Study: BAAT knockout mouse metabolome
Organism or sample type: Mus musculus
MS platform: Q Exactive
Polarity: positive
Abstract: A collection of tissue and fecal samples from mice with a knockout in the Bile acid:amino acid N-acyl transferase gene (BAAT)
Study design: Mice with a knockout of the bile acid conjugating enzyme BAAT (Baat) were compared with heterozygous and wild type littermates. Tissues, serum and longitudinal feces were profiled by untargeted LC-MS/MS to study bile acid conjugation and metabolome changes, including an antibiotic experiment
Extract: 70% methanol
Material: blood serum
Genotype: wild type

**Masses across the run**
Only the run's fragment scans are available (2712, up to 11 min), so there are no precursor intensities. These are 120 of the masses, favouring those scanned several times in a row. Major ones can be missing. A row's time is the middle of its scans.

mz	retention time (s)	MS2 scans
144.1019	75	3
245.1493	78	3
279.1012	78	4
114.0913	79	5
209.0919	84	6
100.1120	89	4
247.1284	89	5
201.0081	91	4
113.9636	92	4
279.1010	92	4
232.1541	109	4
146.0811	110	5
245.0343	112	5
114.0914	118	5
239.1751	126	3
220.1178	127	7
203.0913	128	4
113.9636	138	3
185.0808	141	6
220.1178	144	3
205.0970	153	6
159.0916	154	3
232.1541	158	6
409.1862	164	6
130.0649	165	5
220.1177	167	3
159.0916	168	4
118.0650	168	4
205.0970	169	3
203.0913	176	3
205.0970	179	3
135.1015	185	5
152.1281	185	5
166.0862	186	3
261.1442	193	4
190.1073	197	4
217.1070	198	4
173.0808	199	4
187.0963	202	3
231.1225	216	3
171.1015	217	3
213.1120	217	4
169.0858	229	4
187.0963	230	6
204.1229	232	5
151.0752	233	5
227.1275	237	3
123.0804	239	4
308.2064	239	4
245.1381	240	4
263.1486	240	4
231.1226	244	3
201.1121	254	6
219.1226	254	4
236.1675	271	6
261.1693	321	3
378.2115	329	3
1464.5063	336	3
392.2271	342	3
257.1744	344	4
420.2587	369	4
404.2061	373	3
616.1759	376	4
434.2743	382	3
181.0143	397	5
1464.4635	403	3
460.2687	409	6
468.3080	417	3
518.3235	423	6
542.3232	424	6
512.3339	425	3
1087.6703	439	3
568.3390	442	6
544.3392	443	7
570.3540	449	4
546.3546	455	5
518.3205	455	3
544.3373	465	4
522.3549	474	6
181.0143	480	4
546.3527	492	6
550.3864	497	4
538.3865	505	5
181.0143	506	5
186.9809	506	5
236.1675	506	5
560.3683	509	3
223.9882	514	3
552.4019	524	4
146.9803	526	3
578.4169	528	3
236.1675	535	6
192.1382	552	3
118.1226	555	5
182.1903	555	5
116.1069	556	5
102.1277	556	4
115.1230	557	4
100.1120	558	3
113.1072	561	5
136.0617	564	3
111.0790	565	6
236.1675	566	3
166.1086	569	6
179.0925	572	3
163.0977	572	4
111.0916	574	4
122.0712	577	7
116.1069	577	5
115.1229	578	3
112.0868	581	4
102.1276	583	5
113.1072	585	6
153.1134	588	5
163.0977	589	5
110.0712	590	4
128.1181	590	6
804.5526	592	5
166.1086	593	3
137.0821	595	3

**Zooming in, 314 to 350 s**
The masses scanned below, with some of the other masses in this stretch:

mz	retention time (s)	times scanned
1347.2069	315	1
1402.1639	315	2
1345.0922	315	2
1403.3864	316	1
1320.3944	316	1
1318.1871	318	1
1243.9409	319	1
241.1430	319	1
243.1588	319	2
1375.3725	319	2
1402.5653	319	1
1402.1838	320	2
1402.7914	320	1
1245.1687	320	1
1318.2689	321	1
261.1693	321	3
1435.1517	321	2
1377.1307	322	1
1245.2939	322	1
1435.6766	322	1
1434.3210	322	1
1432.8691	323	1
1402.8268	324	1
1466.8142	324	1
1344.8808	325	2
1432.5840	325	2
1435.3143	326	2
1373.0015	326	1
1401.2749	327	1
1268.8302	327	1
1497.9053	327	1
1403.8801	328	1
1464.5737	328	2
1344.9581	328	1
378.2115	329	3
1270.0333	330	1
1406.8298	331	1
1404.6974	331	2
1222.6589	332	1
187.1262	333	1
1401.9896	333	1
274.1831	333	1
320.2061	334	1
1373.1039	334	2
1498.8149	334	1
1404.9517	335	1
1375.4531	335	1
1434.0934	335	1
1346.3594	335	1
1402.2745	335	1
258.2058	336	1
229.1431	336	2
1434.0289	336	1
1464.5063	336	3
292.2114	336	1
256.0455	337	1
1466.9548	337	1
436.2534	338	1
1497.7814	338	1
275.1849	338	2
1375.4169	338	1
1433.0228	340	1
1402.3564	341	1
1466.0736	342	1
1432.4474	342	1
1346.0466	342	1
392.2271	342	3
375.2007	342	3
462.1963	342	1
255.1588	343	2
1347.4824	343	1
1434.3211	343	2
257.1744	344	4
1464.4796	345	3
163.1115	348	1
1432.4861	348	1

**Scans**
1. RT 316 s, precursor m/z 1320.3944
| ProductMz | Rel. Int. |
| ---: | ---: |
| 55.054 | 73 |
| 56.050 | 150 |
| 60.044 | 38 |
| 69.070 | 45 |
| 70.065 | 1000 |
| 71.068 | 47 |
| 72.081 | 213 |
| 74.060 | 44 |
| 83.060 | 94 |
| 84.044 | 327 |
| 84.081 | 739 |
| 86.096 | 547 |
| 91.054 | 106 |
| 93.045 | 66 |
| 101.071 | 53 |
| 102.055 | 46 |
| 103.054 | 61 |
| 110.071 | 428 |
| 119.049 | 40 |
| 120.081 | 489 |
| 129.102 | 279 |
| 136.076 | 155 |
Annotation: By mass alone: 136.076 C8H10NO+, 129.102 C6H13N2O+, 120.081 C8H10N+, 110.071 C5H8N3+, 103.054 C8H7+, 101.071 C4H9N2O+, 93.045 C5H5N2+, 91.054 C7H7+, 86.096 C5H12N+, 84.081 C5H10N+, 84.044 C4H6NO+, 83.060 C4H7N2+, 72.081 C4H10N+, 70.065 C4H8N+, 56.050 C3H6N+, 55.054 C4H7+.

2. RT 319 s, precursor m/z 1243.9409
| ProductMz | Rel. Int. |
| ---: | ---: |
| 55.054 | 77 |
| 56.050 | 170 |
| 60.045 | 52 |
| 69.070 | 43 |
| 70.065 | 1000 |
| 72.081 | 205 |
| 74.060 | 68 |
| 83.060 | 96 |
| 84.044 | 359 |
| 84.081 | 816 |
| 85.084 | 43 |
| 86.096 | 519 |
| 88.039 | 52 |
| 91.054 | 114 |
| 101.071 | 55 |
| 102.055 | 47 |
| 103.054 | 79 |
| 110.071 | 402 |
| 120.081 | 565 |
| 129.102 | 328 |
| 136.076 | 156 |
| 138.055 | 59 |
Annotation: By mass alone: 138.055 C7H8NO2+, 136.076 C8H10NO+, 129.102 C6H13N2O+, 120.081 C8H10N+, 110.071 C5H8N3+, 103.054 C8H7+, 101.071 C4H9N2O+, 91.054 C7H7+, 88.039 C3H6NO2+, 86.096 C5H12N+, 84.081 C5H10N+, 84.044 C4H6NO+, 83.060 C4H7N2+, 74.060 C3H8NO+, 72.081 C4H10N+, 70.065 C4H8N+, 60.045 C2H6NO+, 56.050 C3H6N+, 55.054 C4H7+.

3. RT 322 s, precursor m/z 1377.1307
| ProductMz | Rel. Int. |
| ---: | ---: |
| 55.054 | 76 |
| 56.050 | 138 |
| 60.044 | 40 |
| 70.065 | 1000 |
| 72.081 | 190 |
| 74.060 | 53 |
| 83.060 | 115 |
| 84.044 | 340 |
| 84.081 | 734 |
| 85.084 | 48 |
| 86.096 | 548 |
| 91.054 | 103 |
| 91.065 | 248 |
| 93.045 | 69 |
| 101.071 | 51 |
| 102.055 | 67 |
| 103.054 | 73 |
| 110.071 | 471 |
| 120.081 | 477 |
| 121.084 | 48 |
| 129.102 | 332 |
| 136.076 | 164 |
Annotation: By mass alone: 136.076 C8H10NO+, 129.102 C6H13N2O+, 120.081 C8H10N+, 110.071 C5H8N3+, 103.054 C8H7+, 102.055 C4H8NO2+, 101.071 C4H9N2O+, 93.045 C5H5N2+, 91.054 C7H7+, 86.096 C5H12N+, 84.081 C5H10N+, 84.044 C4H6NO+, 83.060 C4H7N2+, 74.060 C3H8NO+, 72.081 C4H10N+, 70.065 C4H8N+, 56.050 C3H6N+, 55.054 C4H7+.

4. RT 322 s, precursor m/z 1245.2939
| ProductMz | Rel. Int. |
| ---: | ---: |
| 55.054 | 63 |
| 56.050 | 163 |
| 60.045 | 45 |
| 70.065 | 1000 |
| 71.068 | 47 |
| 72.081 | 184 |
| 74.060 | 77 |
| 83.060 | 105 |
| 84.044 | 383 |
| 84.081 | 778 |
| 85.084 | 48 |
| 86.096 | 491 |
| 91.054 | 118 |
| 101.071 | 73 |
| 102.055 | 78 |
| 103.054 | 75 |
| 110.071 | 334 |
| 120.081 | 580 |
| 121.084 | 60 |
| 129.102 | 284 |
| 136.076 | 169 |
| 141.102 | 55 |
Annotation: By mass alone: 141.102 C7H13N2O+, 136.076 C8H10NO+, 129.102 C6H13N2O+, 120.081 C8H10N+, 110.071 C5H8N3+, 103.054 C8H7+, 102.055 C4H8NO2+, 101.071 C4H9N2O+, 91.054 C7H7+, 86.096 C5H12N+, 84.081 C5H10N+, 84.044 C4H6NO+, 83.060 C4H7N2+, 74.060 C3H8NO+, 72.081 C4H10N+, 70.065 C4H8N+, 56.050 C3H6N+, 55.054 C4H7+.

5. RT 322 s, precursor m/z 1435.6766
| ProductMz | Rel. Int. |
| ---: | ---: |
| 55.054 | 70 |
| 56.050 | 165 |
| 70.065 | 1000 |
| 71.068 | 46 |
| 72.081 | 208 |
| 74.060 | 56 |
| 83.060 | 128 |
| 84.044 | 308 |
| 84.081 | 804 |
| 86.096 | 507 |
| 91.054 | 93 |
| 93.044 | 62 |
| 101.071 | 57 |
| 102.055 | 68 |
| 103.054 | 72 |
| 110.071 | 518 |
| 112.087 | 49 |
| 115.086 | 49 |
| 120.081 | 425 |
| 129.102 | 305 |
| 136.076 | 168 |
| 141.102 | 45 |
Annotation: By mass alone: 136.076 C8H10NO+, 129.102 C6H13N2O+, 120.081 C8H10N+, 110.071 C5H8N3+, 103.054 C8H7+, 102.055 C4H8NO2+, 101.071 C4H9N2O+, 93.044 C5H5N2+, 91.054 C7H7+, 86.096 C5H12N+, 84.081 C5H10N+, 84.044 C4H6NO+, 83.060 C4H7N2+, 74.060 C3H8NO+, 72.081 C4H10N+, 70.065 C4H8N+, 56.050 C3H6N+, 55.054 C4H7+.

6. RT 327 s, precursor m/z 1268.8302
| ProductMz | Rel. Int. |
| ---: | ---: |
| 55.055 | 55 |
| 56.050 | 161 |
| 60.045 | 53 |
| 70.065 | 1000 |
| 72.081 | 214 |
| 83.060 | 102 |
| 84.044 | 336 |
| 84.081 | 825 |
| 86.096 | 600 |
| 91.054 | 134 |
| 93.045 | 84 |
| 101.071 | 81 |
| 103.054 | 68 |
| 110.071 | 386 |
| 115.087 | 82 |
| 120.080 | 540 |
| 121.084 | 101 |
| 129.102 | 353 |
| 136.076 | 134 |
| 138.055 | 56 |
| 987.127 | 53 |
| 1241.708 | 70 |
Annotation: By mass alone: 138.055 C7H8NO2+, 136.076 C8H10NO+, 129.102 C6H13N2O+, 120.080 C8H10N+, 115.087 C5H11N2O+, 110.071 C5H8N3+, 103.054 C8H7+, 101.071 C4H9N2O+, 93.045 C5H5N2+, 91.054 C7H7+, 86.096 C5H12N+, 84.081 C5H10N+, 84.044 C4H6NO+, 83.060 C4H7N2+, 72.081 C4H10N+, 70.065 C4H8N+, 60.045 C2H6NO+, 56.050 C3H6N+, 55.055 C4H7+.

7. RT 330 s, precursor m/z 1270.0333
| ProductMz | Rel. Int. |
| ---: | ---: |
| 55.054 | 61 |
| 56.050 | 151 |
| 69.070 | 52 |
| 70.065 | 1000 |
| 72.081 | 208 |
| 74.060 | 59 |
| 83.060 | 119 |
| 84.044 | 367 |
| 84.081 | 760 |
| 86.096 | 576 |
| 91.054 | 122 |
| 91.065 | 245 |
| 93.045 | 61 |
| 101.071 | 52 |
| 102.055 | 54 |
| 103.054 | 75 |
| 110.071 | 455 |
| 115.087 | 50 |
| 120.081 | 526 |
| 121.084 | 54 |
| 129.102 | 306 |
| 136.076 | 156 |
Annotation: By mass alone: 136.076 C8H10NO+, 129.102 C6H13N2O+, 120.081 C8H10N+, 115.087 C5H11N2O+, 110.071 C5H8N3+, 103.054 C8H7+, 102.055 C4H8NO2+, 101.071 C4H9N2O+, 93.045 C5H5N2+, 91.054 C7H7+, 86.096 C5H12N+, 84.081 C5H10N+, 84.044 C4H6NO+, 83.060 C4H7N2+, 74.060 C3H8NO+, 72.081 C4H10N+, 70.065 C4H8N+, 69.070 C5H9+, 56.050 C3H6N+, 55.054 C4H7+.

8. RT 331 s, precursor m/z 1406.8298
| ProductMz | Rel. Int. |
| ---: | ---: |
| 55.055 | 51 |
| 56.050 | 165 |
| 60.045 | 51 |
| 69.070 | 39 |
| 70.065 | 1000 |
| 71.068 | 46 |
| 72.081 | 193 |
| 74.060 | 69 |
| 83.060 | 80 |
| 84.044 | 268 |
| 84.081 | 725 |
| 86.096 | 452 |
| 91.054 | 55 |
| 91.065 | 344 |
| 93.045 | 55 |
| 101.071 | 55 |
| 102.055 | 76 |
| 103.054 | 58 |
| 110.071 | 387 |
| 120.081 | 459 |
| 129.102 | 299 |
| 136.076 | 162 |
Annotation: By mass alone: 136.076 C8H10NO+, 129.102 C6H13N2O+, 120.081 C8H10N+, 110.071 C5H8N3+, 103.054 C8H7+, 102.055 C4H8NO2+, 101.071 C4H9N2O+, 93.045 C5H5N2+, 91.054 C7H7+, 86.096 C5H12N+, 84.081 C5H10N+, 84.044 C4H6NO+, 83.060 C4H7N2+, 74.060 C3H8NO+, 72.081 C4H10N+, 70.065 C4H8N+, 60.045 C2H6NO+, 56.050 C3H6N+, 55.055 C4H7+.

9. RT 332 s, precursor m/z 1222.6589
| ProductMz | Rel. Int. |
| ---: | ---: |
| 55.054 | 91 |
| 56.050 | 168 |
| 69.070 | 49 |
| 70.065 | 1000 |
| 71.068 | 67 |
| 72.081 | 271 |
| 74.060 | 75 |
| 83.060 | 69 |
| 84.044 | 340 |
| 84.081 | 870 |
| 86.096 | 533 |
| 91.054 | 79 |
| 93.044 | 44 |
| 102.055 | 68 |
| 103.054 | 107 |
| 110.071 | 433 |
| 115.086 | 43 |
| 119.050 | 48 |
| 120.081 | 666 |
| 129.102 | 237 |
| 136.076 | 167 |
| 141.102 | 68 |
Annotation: By mass alone: 141.102 C7H13N2O+, 136.076 C8H10NO+, 129.102 C6H13N2O+, 120.081 C8H10N+, 110.071 C5H8N3+, 103.054 C8H7+, 102.055 C4H8NO2+, 91.054 C7H7+, 86.096 C5H12N+, 84.081 C5H10N+, 84.044 C4H6NO+, 83.060 C4H7N2+, 74.060 C3H8NO+, 72.081 C4H10N+, 70.065 C4H8N+, 56.050 C3H6N+, 55.054 C4H7+.

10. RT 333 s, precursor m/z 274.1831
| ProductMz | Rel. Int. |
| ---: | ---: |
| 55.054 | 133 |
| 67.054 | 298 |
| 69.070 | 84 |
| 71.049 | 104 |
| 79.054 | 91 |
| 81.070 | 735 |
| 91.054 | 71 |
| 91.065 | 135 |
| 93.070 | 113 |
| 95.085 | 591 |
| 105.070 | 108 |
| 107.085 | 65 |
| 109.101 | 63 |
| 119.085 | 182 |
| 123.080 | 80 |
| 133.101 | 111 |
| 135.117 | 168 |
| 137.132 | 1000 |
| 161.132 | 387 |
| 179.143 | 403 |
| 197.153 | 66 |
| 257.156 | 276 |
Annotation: Ion formula C14H28NO2S+; adduct and structure open. Estimated probability 0.96.
Peaks: 55.054: C4H7+; 67.054: C5H7+; 69.070: C5H9+; 71.049: C4H7O+; 79.054: C6H7+; 81.070: C6H9+; 91.054: C7H7+; 93.070: C7H9+; 95.085: C7H11+; 105.070: C8H9+; 107.085: C8H11+; 109.101: C8H13+; 119.085: C9H11+; 123.080: C8H11O+; 133.101: C10H13+; 135.117: C10H15+; 137.132: C10H17+; 161.132: C12H17+; 179.143: C12H19O+; 197.153: C12H21O2+ (loss of C2H7NS); 257.156: C14H25O2S+ (loss of NH3)

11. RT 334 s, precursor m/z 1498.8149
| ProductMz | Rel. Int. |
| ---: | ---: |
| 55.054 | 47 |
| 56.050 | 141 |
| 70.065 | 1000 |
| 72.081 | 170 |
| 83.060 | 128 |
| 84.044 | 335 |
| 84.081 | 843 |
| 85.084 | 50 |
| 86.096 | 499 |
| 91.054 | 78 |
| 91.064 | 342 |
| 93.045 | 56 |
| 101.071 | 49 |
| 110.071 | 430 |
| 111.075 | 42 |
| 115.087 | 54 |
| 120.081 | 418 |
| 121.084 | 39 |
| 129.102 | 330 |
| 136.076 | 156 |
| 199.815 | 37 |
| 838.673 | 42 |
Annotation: By mass alone: 136.076 C8H10NO+, 129.102 C6H13N2O+, 120.081 C8H10N+, 115.087 C5H11N2O+, 110.071 C5H8N3+, 93.045 C5H5N2+, 91.054 C7H7+, 86.096 C5H12N+, 84.081 C5H10N+, 84.044 C4H6NO+, 83.060 C4H7N2+, 72.081 C4H10N+, 70.065 C4H8N+, 56.050 C3H6N+.

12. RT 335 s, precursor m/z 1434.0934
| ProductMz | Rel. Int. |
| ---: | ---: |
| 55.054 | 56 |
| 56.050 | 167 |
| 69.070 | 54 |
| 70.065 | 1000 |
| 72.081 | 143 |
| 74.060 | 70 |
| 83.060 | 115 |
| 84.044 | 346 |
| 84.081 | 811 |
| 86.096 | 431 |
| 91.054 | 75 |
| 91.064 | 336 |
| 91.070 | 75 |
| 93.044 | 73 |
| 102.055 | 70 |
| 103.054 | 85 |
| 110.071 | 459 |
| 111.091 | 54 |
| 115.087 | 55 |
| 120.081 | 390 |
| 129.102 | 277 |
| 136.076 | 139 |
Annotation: By mass alone: 136.076 C8H10NO+, 129.102 C6H13N2O+, 120.081 C8H10N+, 115.087 C5H11N2O+, 111.091 C6H11N2+, 110.071 C5H8N3+, 103.054 C8H7+, 102.055 C4H8NO2+, 93.044 C5H5N2+, 91.054 C7H7+, 86.096 C5H12N+, 84.081 C5H10N+, 84.044 C4H6NO+, 83.060 C4H7N2+, 74.060 C3H8NO+, 72.081 C4H10N+, 70.065 C4H8N+, 69.070 C5H9+, 56.050 C3H6N+, 55.054 C4H7+.

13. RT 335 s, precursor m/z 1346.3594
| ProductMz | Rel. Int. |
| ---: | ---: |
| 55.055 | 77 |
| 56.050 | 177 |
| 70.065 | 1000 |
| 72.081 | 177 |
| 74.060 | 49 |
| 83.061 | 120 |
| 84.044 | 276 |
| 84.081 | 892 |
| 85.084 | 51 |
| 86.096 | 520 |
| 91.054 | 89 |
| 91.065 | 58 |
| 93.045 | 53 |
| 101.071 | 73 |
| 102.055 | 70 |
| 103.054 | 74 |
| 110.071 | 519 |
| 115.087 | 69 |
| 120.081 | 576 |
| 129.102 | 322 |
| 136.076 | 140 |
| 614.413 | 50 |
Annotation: By mass alone: 129.102 C6H13N2O+, 120.081 C8H10N+, 115.087 C5H11N2O+, 110.071 C5H8N3+, 103.054 C8H7+, 102.055 C4H8NO2+, 101.071 C4H9N2O+, 93.045 C5H5N2+, 91.054 C7H7+, 86.096 C5H12N+, 84.081 C5H10N+, 84.044 C4H6NO+, 83.061 C4H7N2+, 72.081 C4H10N+, 70.065 C4H8N+, 56.050 C3H6N+, 55.055 C4H7+.

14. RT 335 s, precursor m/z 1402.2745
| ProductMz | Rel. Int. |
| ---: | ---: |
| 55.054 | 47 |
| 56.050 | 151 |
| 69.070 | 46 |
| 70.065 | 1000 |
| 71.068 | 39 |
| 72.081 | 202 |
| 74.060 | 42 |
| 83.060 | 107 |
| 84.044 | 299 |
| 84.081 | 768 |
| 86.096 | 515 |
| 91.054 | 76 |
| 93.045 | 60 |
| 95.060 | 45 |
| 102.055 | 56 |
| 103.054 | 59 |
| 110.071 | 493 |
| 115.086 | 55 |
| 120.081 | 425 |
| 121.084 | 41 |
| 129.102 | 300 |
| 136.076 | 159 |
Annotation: By mass alone: 136.076 C8H10NO+, 129.102 C6H13N2O+, 120.081 C8H10N+, 115.086 C5H11N2O+, 110.071 C5H8N3+, 103.054 C8H7+, 102.055 C4H8NO2+, 93.045 C5H5N2+, 91.054 C7H7+, 86.096 C5H12N+, 84.081 C5H10N+, 84.044 C4H6NO+, 83.060 C4H7N2+, 72.081 C4H10N+, 70.065 C4H8N+, 56.050 C3H6N+.

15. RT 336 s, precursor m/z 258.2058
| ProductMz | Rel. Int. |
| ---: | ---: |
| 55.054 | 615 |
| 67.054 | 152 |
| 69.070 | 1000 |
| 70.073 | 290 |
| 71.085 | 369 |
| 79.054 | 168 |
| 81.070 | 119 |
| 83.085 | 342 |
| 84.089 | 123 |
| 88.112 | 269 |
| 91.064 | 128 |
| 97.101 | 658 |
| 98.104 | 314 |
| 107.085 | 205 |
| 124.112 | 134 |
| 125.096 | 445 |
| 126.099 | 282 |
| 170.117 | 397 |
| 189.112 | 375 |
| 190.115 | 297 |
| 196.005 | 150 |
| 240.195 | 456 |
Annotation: [M+H]+ of C14H27NO3; a weak lead is 9-oxo-9-(pentylamino)nonanoic acid, CCCCCNC(=O)CCCCCCCC(=O)O or something close to it. Estimated probability 0.51. Class: Fatty Acyls.
Peaks: 55.054: C4H7+; 67.054: C5H7+; 69.070: C5H9+; 71.085: C5H11+; 79.054: C6H7+; 81.070: C6H9+; 83.085: C6H11+; 88.112: C5H14N+; 97.101: C7H13+; 107.085: C8H11+; 124.112: C8H14N+; 125.096: C8H13O+; 170.117: C9H16NO2+ (loss of C5H12O); 240.195: C14H26NO2+ (loss of H2O)
Structure candidates for C14H27NO3 [M+H]+, most likely first: 9-oxo-9-(pentylamino)nonanoic acid, CCCCCNC(=O)CCCCCCCC(=O)O, p=0.23; CCC(C)CNC(=O)CCCCCCCC(=O)O (in silico), p=0.05; something else, p=0.72

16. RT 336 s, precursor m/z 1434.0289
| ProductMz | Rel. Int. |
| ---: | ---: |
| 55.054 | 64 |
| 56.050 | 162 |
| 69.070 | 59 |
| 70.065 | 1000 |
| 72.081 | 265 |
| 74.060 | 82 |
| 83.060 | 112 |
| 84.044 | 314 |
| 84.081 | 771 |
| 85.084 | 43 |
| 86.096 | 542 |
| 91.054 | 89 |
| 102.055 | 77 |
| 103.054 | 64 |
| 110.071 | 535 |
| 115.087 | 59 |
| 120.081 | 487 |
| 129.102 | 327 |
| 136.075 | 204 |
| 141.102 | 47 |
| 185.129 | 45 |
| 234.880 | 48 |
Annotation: By mass alone: 136.075 C8H10NO+, 129.102 C6H13N2O+, 120.081 C8H10N+, 115.087 C5H11N2O+, 110.071 C5H8N3+, 103.054 C8H7+, 102.055 C4H8NO2+, 91.054 C7H7+, 86.096 C5H12N+, 84.081 C5H10N+, 84.044 C4H6NO+, 83.060 C4H7N2+, 74.060 C3H8NO+, 72.081 C4H10N+, 70.065 C4H8N+, 69.070 C5H9+, 56.050 C3H6N+, 55.054 C4H7+.

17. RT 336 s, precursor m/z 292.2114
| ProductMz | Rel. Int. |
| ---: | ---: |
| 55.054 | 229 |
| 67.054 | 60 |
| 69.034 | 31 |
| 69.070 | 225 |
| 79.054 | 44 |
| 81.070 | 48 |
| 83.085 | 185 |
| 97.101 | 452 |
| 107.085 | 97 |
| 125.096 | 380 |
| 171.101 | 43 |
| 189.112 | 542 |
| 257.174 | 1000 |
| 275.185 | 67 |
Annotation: [M+NH4]+ of C14H26O5; best candidate, uncertain: neopentyl glycol azelate, CC(C)(CO)COC(=O)CCCCCCCC(=O)O. Estimated probability 0.53. Class: Hydroxy acids and derivatives.
Peaks: 55.054: C4H7+; 67.054: C5H7+; 69.070: C5H9+; 79.054: C6H7+; 81.070: C6H9+; 83.085: C6H11+; 97.101: C7H13+; 107.085: C8H11+; 125.096: C8H13O+; 189.112: C9H17O4+; 257.174: C14H25O4+ (loss of H2O + NH3); 275.185: C14H27O5+ (loss of NH3)
Structure candidates for C14H26O5 [M+NH4]+, most likely first: neopentyl glycol azelate, CC(C)(CO)COC(=O)CCCCCCCC(=O)O, p=0.53; 9-(5-hydroxypentoxy)-9-oxononanoic acid, O=C(O)CCCCCCCC(=O)OCCCCCO, p=0.04; something else, p=0.43

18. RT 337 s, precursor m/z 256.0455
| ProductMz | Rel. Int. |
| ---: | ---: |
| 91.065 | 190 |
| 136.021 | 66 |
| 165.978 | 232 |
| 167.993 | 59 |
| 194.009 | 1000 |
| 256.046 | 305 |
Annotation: Likely 2-[2-(1,3-benzothiazol-2-ylsulfanyl)ethoxy]ethanol, OCCOCCSc1nc2ccccc2s1 (C11H13NO2S2, [M+H]+). Estimated probability 0.79. Class: Benzothiazoles.
Peaks: 136.021: C7H6NS+ (*c1nc2ccccc2s1); 165.978: C7H4NS2+ (*Sc1nc2ccccc2s1); 167.993: C7H6NS2+ (*Sc1nc2ccccc2s1); 194.009: C9H8NS2+ (*CCSc1nc2ccccc2s1); 256.046: precursor
Structure candidates for C11H13NO2S2 [M+H]+, most likely first: 2-[2-(1,3-benzothiazol-2-ylsulfanyl)ethoxy]ethanol, OCCOCCSc1nc2ccccc2s1, p=0.79; something else, p=0.21

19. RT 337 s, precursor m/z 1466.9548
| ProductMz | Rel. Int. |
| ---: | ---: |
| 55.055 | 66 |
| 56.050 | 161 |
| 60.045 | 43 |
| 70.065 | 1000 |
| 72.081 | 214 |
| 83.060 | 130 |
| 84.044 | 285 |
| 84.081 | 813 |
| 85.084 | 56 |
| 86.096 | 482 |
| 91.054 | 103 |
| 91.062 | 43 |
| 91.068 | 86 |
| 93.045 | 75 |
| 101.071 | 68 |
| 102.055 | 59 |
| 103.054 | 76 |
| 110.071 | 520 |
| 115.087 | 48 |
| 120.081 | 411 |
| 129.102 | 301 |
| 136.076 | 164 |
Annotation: By mass alone: 136.076 C8H10NO+, 129.102 C6H13N2O+, 120.081 C8H10N+, 110.071 C5H8N3+, 103.054 C8H7+, 102.055 C4H8NO2+, 101.071 C4H9N2O+, 93.045 C5H5N2+, 91.054 C7H7+, 86.096 C5H12N+, 84.081 C5H10N+, 84.044 C4H6NO+, 83.060 C4H7N2+, 72.081 C4H10N+, 70.065 C4H8N+, 56.050 C3H6N+, 55.055 C4H7+.

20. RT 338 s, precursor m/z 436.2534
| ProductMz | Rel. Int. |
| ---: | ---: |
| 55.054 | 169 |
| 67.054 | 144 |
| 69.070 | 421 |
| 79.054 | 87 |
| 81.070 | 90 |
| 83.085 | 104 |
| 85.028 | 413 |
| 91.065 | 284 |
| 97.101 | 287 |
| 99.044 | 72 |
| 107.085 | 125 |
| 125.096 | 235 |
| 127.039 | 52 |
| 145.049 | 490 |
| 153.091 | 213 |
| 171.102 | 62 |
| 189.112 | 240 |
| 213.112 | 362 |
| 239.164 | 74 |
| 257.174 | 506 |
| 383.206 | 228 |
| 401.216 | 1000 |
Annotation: Likely formula C20H34O9 ([M+NH4]+, ion C20H38NO9+). Estimated probability 0.96.
Peaks: 55.054: C4H7+; 67.054: C5H7+; 69.070: C5H9+; 79.054: C6H7+; 81.070: C6H9+; 83.085: C6H11+; 85.028: C4H5O2+; 97.101: C7H13+; 99.044: C5H7O2+; 107.085: C8H11+; 125.096: C8H13O+; 127.039: C6H7O3+; 145.049: C6H9O4+; 153.091: C9H13O2+; 189.112: C9H17O4+; 213.112: C11H17O4+; 239.164: C14H23O3+; 257.174: C14H25O4+; 383.206: C20H31O7+ (loss of 2 H2O + NH3); 401.216: C20H33O8+ (loss of H2O + NH3)

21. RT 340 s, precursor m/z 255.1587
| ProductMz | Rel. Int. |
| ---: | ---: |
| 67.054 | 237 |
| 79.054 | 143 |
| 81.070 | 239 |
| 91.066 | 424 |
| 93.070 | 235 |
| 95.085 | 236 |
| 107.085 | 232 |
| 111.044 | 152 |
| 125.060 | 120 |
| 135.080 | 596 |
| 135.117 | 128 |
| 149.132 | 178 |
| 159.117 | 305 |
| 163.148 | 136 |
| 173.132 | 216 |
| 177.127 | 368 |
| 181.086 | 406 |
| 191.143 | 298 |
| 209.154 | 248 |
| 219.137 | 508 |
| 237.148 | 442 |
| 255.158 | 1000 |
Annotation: Ion formula C14H23O4+; adduct and structure open. Estimated probability 1.00.
Peaks: 67.054: C5H7+; 79.054: C6H7+; 81.070: C6H9+; 93.070: C7H9+; 95.085: C7H11+; 107.085: C8H11+; 111.044: C6H7O2+; 125.060: C7H9O2+; 135.080: C9H11O+; 135.117: C10H15+; 149.132: C11H17+; 159.117: C12H15+; 163.148: C12H19+ (loss of C2H4O4); 173.132: C13H17+; 177.127: C12H17O+ (loss of C2H6O3); 181.086: C10H13O3+ (loss of C4H10O); 191.143: C13H19O+ (loss of CH2O2 + H2O); 209.154: C13H21O2+ (loss of CH2O2); 219.137: C14H19O2+ (loss of 2 H2O); 237.148: C14H21O3+ (loss of H2O); 255.158: precursor

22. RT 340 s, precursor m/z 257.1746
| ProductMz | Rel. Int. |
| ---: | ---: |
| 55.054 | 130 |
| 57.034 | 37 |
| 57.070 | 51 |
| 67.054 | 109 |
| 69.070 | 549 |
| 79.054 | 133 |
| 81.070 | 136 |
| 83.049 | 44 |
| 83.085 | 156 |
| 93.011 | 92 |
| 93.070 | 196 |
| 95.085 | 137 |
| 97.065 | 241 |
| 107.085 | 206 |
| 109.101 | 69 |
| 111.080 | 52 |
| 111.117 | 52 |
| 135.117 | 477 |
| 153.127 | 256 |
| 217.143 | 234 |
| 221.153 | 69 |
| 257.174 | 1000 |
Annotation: Level 3: related to the [M+H-H2O]+ ion of 12-Hydroxy lauric acid, O=C(O)CCCCCCCCCCCO, with +C2H2O2 (+58.0055 Da). Ion formula C14H25O4+. The link is tentative.
Peaks: 55.054: C4H7+; 57.034: C3H5O+; 57.070: C4H9+; 67.054: C5H7+; 69.070: C5H9+; 79.054: C6H7+; 81.070: C6H9+; 83.049: C5H7O+; 83.085: C6H11+; 93.070: C7H9+; 95.085: C7H11+; 97.065: C6H9O+; 107.085: C8H11+; 109.101: C8H13+; 111.080: C7H11O+; 111.117: C8H15+; 135.117: C10H15+; 221.153: C14H21O2+ (loss of 2 H2O); 257.174: precursor

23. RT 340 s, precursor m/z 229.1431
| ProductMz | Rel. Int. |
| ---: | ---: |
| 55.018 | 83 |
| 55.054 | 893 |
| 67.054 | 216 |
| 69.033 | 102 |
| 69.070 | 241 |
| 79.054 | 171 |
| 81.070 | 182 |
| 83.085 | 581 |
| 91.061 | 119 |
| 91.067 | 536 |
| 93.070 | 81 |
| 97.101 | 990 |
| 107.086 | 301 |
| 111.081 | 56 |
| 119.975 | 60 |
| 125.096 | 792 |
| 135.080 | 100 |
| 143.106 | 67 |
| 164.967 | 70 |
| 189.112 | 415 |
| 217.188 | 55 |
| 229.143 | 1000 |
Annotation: Ion formula C12H21O4+; adduct and structure open. May be an in-source fragment. Estimated probability 0.99.
Peaks: 55.018: C3H3O+; 55.054: C4H7+; 67.054: C5H7+; 69.033: C4H5O+; 69.070: C5H9+; 79.054: C6H7+; 81.070: C6H9+; 83.085: C6H11+; 97.101: C7H13+; 107.086: C8H11+; 111.081: C7H11O+; 125.096: C8H13O+; 135.080: C9H11O+; 143.106: C8H15O2+ (loss of C4H6O2); 189.112: C9H17O4+ (loss of C3H4); 229.143: precursor

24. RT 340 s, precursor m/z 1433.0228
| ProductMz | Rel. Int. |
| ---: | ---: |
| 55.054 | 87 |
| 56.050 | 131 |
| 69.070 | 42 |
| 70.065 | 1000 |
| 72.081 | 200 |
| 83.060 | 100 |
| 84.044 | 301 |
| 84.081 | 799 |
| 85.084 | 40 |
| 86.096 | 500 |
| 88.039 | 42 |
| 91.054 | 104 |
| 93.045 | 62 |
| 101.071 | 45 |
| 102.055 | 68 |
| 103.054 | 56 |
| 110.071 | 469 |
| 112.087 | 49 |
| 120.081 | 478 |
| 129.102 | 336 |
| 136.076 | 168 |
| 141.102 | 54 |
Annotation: By mass alone: 141.102 C7H13N2O+, 136.076 C8H10NO+, 129.102 C6H13N2O+, 120.081 C8H10N+, 110.071 C5H8N3+, 103.054 C8H7+, 102.055 C4H8NO2+, 93.045 C5H5N2+, 91.054 C7H7+, 86.096 C5H12N+, 84.081 C5H10N+, 84.044 C4H6NO+, 83.060 C4H7N2+, 72.081 C4H10N+, 70.065 C4H8N+, 56.050 C3H6N+, 55.054 C4H7+.

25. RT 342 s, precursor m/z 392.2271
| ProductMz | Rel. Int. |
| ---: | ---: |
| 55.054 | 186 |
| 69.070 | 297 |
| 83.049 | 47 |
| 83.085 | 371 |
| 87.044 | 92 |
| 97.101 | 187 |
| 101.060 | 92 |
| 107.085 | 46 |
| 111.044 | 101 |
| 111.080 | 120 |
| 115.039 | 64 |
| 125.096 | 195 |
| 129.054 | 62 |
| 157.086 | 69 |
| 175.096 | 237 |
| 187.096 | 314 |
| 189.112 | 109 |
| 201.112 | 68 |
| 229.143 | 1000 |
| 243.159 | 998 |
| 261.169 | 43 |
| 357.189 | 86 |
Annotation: Likely formula C18H30O8 ([M+NH4]+, ion C18H34NO8+). Estimated probability 0.96.
Peaks: 55.054: C4H7+; 69.070: C5H9+; 83.049: C5H7O+; 83.085: C6H11+; 87.044: C4H7O2+; 97.101: C7H13+; 101.060: C5H9O2+; 107.085: C8H11+; 111.044: C6H7O2+; 111.080: C7H11O+; 115.039: C5H7O3+; 125.096: C8H13O+; 129.054: C6H9O3+; 157.086: C8H13O3+; 175.096: C8H15O4+; 187.096: C9H15O4+; 189.112: C9H17O4+; 201.112: C10H17O4+; 229.143: C12H21O4+; 243.159: C13H23O4+; 261.169: C13H25O5+; 357.189: C18H29O7+ (loss of H2O + NH3)
Structure candidates for C18H30O8 [M+NH4]+, most likely first: 6-[6-(5-carboxypentanoyloxy)hexoxy]-6-oxohexanoic acid, O=C(O)CCCCC(=O)OCCCCCCOC(=O)CCCCC(=O)O, p=0.16; O=C(O)CCCCCCCC(=O)OCCCOC(=O)CCCCC(=O)O (in silico), p=0.11; something else, p=0.73

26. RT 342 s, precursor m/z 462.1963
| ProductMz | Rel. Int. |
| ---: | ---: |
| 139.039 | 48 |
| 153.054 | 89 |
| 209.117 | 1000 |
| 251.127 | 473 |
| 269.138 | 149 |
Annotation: Likely formula C20H28O11 ([M+NH4]+, ion C20H32NO11+). Estimated probability 0.97.
Peaks: 139.039: C7H7O3+; 153.054: C8H9O3+; 209.117: C12H17O3+; 251.127: C14H19O4+; 269.138: C14H21O5+

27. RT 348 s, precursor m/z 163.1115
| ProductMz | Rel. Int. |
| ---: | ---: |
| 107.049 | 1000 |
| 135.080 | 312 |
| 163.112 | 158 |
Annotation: Ion formula C11H15O+; adduct and structure open. Estimated probability 1.00.
Peaks: 107.049: C7H7O+ (loss of C4H8); 135.080: C9H11O+ (loss of C2H4); 163.112: precursor

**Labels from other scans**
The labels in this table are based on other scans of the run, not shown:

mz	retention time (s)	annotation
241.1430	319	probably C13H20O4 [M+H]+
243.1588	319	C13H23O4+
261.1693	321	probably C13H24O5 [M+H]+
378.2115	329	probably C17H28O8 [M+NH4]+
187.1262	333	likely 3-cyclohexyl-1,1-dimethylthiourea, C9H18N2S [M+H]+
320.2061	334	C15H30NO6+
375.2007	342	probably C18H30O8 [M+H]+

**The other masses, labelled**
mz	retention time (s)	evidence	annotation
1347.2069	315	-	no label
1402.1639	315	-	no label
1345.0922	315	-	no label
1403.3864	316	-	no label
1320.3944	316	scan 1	no label
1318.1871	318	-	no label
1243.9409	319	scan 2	no label
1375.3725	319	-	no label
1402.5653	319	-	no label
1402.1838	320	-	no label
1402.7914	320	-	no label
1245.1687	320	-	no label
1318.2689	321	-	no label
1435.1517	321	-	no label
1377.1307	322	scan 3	no label
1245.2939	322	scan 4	no label
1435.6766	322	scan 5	no label
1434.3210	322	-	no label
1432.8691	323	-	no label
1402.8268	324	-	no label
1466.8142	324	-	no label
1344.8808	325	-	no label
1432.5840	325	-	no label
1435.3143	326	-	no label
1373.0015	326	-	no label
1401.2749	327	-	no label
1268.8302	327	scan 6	no label
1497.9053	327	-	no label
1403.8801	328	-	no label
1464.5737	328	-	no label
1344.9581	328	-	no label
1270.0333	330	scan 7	no label
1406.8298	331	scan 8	no label
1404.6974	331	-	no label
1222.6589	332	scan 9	no label
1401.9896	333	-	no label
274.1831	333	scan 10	C14H28NO2S+
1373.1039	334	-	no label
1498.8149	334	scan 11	no label
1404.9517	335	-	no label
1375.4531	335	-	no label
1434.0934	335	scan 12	no label
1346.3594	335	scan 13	no label
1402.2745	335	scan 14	no label
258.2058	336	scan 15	tentatively 9-oxo-9-(pentylamino)nonanoic acid or an isomer, C14H27NO3 [M+H]+
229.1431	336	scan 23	C12H21O4+
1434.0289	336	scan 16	no label
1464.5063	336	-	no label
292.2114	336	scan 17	tentatively neopentyl glycol azelate, C14H26O5 [M+NH4]+, usually a lab contaminant
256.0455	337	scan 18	likely 2-[2-(1,3-benzothiazol-2-ylsulfanyl)ethoxy]ethanol, C11H13NO2S2 [M+H]+, usually a lab contaminant
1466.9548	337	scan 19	no label
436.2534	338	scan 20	probably C20H34O9 [M+NH4]+
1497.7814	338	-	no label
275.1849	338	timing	probably [M+H]+ of the molecule that gives 292.2114 (tentatively neopentyl glycol azelate), usually a lab contaminant
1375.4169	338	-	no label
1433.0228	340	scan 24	no label
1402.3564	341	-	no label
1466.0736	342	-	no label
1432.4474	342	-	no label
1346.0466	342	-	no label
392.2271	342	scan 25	probably C18H30O8 [M+NH4]+
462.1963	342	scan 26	probably C20H28O11 [M+NH4]+
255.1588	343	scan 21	C14H23O4+
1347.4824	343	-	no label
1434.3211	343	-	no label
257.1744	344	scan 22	C14H25O4+
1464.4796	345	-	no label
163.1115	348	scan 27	C11H15O+
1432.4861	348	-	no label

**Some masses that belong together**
- At 336 s, 2 masses probably come from one molecule, tentatively neopentyl glycol azelate (C14H26O5), usually a lab contaminant: 292.2114 [M+NH4]+ and 275.1849 [M+H]+.